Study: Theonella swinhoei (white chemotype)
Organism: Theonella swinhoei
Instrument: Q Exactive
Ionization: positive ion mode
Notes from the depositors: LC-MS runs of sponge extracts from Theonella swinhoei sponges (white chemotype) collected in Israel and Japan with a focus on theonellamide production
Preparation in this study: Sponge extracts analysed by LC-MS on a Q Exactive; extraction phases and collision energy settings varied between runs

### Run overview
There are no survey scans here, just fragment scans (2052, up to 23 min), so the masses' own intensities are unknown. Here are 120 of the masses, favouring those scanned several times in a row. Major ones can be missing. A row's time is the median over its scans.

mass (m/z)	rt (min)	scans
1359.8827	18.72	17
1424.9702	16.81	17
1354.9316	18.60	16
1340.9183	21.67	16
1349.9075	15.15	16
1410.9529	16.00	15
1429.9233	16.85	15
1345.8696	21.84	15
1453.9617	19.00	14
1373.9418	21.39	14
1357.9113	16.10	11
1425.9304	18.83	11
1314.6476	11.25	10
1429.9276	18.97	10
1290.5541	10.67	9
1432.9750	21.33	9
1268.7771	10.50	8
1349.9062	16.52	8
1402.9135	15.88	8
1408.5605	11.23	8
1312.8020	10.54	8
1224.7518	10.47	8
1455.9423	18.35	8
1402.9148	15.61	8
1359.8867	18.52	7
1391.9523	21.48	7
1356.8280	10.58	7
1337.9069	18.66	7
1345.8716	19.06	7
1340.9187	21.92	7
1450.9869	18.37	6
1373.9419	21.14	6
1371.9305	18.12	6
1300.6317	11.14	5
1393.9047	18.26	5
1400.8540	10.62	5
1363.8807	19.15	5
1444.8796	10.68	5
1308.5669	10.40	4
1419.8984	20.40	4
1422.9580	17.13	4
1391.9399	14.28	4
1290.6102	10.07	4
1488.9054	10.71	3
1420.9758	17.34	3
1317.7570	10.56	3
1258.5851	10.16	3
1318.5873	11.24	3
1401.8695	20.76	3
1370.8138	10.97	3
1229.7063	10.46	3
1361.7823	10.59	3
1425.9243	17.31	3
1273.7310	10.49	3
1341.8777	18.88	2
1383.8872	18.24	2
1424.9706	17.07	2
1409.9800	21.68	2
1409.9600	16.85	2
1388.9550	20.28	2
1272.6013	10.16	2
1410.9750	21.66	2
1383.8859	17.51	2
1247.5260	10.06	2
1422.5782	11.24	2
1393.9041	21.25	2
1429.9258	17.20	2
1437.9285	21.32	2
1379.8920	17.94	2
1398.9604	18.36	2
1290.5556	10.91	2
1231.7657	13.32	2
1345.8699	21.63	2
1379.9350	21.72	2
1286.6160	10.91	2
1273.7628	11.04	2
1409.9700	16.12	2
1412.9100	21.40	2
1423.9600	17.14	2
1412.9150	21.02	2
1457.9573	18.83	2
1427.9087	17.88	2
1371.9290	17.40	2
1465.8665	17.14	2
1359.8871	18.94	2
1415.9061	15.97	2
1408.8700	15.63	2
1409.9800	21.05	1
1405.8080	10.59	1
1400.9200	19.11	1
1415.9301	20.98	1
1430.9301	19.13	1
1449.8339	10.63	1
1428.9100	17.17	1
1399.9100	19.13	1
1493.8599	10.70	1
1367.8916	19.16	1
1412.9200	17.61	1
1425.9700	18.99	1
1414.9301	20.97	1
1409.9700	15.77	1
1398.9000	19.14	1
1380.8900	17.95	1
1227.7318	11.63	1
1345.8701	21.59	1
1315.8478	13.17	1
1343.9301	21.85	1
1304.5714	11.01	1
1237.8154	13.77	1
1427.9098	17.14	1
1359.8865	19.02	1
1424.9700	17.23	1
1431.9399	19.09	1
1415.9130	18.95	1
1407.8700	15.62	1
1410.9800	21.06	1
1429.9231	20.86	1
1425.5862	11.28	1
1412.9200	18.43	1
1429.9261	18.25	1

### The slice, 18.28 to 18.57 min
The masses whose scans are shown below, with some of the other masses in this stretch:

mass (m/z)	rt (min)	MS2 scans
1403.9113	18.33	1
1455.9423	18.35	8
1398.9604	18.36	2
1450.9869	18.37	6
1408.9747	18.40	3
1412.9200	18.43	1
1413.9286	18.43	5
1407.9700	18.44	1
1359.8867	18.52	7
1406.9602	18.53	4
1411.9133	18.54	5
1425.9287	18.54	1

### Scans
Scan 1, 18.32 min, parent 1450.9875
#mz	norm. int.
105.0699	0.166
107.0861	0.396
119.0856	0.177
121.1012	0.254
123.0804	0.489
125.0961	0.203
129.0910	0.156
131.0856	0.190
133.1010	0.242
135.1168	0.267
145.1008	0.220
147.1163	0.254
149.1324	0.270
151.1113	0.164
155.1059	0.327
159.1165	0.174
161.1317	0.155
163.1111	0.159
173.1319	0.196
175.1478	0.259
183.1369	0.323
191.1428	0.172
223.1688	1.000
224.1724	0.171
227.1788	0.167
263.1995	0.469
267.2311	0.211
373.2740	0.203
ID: Fragments with one fitting formula: 131.0856 C10H11+, 119.0856 C9H11+, 107.0861 C8H11+, 105.0699 C8H9+.

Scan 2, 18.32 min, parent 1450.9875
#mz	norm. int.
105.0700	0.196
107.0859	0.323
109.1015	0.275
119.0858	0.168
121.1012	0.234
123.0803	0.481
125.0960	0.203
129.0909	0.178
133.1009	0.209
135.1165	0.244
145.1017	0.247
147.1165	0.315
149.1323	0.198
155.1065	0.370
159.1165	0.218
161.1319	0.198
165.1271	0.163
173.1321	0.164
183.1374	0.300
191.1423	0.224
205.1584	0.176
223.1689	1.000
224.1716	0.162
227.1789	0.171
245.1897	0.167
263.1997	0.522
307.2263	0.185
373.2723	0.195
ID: Fragments with one fitting formula: 119.0858 C9H11+, 109.1015 C8H13+, 107.0859 C8H11+, 105.0700 C8H9+.

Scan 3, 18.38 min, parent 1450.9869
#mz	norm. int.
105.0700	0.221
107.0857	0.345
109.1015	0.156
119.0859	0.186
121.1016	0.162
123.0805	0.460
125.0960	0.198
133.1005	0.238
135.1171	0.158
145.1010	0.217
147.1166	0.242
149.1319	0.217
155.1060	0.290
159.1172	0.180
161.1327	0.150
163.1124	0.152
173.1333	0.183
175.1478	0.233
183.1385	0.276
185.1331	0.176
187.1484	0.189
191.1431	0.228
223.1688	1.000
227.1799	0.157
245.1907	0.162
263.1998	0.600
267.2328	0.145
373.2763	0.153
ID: Fragments with one fitting formula: 119.0859 C9H11+, 109.1015 C8H13+, 107.0857 C8H11+, 105.0700 C8H9+.

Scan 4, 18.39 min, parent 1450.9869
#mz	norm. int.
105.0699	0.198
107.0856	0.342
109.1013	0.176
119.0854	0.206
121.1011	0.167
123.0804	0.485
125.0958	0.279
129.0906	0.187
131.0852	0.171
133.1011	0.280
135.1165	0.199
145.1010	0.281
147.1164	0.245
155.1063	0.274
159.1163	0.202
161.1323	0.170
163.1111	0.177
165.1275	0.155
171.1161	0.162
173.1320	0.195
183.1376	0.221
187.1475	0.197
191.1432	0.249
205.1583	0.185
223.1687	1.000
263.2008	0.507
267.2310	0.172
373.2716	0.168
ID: Fragments with one fitting formula: 119.0854 C9H11+, 109.1013 C8H13+, 107.0856 C8H11+, 105.0699 C8H9+.

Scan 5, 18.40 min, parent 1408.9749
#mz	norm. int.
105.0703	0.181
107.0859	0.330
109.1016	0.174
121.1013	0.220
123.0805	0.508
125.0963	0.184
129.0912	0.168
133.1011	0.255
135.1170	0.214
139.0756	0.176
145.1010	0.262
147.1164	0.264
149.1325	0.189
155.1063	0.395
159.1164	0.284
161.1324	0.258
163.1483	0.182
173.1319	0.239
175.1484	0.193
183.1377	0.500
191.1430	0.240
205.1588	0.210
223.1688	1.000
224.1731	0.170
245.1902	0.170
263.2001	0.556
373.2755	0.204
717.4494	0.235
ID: Ion formula probably C78H138NO20+.
Possible structures for C78H134O20 [M+NH4]+ (probability): COC1CC(C)OC(CCC(C)C(O)C(C)C2OC(=O)C=CC(C)=CCC(O)CC3CCCC(CC(OC)C(C)C(O)CC(O)C(C)C(C(C)C(O)C(C)CCC4CC(OC)CC(C)O4)OC(=O)C=CC(C)=CCC(O)CC4C=CCC(CC(OC)C(C)C(O)CC(O)C2C)O4)O3)C1: 18% | not listed: 82%
Fragment ions: 105.0703: C8H9+ | 107.0859: C8H11+ | 109.1016: C8H13+ | 139.0756: C8H11O2+ | 163.1483: C12H19+ | 373.2755: C24H37O3+

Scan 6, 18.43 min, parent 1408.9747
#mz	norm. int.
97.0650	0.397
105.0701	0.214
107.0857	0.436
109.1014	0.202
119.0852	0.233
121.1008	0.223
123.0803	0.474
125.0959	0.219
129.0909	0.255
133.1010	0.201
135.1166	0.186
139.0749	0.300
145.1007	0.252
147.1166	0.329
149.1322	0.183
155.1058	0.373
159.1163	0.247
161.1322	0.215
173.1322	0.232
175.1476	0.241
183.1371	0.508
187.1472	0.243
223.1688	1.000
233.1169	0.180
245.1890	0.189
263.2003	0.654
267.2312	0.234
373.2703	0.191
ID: Ion formula probably C78H138NO20+.

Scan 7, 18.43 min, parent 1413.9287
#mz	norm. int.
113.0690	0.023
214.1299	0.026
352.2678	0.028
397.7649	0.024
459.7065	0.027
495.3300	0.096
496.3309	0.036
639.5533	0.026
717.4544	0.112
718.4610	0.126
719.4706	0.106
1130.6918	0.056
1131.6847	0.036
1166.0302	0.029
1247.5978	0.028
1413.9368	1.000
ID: Ion formula probably C78H134NaO20+. A better scan would help confirm this.

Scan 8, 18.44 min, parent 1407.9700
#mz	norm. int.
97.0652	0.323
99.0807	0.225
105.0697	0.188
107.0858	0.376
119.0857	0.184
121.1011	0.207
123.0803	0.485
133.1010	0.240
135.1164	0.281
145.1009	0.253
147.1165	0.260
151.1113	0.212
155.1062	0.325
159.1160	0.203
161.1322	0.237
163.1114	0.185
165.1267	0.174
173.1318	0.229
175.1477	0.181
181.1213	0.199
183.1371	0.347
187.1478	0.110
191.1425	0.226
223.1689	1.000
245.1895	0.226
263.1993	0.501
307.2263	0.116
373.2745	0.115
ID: Ion formula probably C78H136NO20+. The selected precursor is its M+1 isotope peak.

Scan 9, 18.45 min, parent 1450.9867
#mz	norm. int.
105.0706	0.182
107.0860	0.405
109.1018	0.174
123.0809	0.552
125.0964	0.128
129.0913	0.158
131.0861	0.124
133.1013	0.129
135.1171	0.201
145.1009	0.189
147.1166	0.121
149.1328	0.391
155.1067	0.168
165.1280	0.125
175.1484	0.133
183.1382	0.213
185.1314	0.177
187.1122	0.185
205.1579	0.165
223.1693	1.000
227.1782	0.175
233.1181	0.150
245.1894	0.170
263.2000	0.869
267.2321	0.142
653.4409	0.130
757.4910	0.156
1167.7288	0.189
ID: Fragments with one fitting formula: 165.1280 C11H17O+, 131.0861 C10H11+, 109.1018 C8H13+, 107.0860 C8H11+, 105.0706 C8H9+.

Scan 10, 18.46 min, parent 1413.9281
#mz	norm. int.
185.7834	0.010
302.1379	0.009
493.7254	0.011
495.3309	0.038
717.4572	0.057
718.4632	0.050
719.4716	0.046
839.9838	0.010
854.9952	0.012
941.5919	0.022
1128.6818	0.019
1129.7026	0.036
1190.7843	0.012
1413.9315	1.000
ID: Ion formula probably C78H132NaO20+. The selected precursor is its M+2 isotope peak.

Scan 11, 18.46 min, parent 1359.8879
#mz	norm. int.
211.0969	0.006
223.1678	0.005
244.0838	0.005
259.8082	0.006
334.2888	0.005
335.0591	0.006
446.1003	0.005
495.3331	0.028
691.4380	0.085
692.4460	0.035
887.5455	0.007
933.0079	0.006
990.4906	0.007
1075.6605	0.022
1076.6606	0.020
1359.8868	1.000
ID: Ion formula probably C74H128NaO20+.

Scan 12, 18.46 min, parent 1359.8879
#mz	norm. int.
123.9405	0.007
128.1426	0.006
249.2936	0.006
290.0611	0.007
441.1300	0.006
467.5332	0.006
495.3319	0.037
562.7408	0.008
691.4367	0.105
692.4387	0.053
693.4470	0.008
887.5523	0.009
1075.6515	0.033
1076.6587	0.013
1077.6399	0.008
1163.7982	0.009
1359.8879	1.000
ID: Ion formula probably C74H128NaO20+. A better scan would help confirm this.

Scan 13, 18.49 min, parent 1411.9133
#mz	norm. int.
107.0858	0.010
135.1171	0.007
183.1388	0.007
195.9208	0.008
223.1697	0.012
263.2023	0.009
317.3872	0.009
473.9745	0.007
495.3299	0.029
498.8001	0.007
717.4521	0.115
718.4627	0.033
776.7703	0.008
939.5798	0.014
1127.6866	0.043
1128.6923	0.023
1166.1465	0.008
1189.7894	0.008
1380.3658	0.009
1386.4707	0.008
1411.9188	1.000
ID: Ion formula probably C78H132NaO20+.

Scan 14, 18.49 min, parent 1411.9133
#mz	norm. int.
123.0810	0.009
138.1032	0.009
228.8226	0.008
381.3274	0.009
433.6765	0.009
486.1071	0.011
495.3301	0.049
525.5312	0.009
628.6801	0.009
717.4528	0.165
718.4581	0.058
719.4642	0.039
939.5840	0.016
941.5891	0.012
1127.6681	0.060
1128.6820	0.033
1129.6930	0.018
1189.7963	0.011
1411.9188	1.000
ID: Ion formula probably C78H132NaO20+.

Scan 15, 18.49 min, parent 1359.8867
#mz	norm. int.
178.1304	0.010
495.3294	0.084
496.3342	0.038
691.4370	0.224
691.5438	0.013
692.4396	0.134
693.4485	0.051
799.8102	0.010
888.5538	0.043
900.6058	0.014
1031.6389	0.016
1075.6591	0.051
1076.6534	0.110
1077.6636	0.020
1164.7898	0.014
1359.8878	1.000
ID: Ion formula probably C74H128NaO20+.

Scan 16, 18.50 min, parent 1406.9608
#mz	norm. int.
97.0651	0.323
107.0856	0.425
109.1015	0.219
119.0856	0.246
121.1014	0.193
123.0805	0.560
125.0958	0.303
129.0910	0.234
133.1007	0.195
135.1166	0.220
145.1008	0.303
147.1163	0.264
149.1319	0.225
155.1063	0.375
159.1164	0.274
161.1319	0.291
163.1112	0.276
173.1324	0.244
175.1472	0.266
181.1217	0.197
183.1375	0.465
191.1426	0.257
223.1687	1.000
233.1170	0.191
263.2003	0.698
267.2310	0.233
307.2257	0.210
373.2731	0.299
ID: Ion formula probably C78H136NO20+. A better scan would help confirm this.

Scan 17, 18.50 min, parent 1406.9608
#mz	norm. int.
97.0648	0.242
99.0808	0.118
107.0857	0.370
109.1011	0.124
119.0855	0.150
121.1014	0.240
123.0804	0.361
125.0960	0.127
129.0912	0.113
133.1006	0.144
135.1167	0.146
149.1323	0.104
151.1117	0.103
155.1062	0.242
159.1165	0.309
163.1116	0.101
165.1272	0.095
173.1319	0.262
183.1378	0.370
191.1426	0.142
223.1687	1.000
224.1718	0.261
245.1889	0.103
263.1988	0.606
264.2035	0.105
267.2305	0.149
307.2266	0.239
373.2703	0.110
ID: Ion formula probably C78H136NO20+. A better scan would help confirm this.

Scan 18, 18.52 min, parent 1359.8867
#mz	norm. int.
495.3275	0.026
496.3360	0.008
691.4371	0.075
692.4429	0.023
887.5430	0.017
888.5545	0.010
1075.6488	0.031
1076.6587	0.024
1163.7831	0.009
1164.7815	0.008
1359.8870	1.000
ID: Ion formula probably C74H128NaO20+.

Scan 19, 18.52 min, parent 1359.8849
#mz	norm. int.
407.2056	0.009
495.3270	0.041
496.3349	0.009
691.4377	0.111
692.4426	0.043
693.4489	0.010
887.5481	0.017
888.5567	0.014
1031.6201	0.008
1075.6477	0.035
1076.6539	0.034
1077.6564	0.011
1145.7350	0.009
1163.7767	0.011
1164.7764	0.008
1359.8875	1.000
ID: Ion formula probably C74H128NaO20+.

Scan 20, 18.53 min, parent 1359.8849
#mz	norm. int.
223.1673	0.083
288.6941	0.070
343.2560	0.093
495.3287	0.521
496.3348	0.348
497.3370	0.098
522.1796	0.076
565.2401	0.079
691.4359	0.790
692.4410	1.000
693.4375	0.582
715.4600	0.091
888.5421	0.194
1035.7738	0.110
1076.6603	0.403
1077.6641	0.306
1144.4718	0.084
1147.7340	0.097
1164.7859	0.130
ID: Ion formula probably C74H128NaO20+. A better scan would help confirm this. Some main peaks are unassigned, so the spectrum may be mixed.

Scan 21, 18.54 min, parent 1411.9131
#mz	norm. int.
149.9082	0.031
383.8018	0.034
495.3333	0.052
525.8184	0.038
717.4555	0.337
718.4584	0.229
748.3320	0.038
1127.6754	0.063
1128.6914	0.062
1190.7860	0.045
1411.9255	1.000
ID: Ion formula probably C78H132NaO20+.

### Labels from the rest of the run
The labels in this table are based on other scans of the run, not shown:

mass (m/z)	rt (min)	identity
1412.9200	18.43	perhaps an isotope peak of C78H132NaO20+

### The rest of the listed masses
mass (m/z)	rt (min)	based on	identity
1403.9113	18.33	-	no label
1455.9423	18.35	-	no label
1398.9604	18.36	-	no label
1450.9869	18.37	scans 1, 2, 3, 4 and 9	no label
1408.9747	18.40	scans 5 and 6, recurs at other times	tentatively C78H138NO20+ (perhaps background, or a peak's tail)
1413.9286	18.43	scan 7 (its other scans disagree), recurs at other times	tentatively C78H134NaO20+ (perhaps background, or a peak's tail)
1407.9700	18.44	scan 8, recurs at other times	perhaps an isotope peak of C78H136NO20+ (perhaps background, or a peak's tail)
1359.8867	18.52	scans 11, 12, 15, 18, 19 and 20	tentatively C74H128NaO20+
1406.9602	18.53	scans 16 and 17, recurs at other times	tentatively C78H136NO20+ (perhaps background, or a peak's tail)
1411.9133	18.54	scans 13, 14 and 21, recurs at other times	tentatively C78H132NaO20+ (perhaps background, or a peak's tail)
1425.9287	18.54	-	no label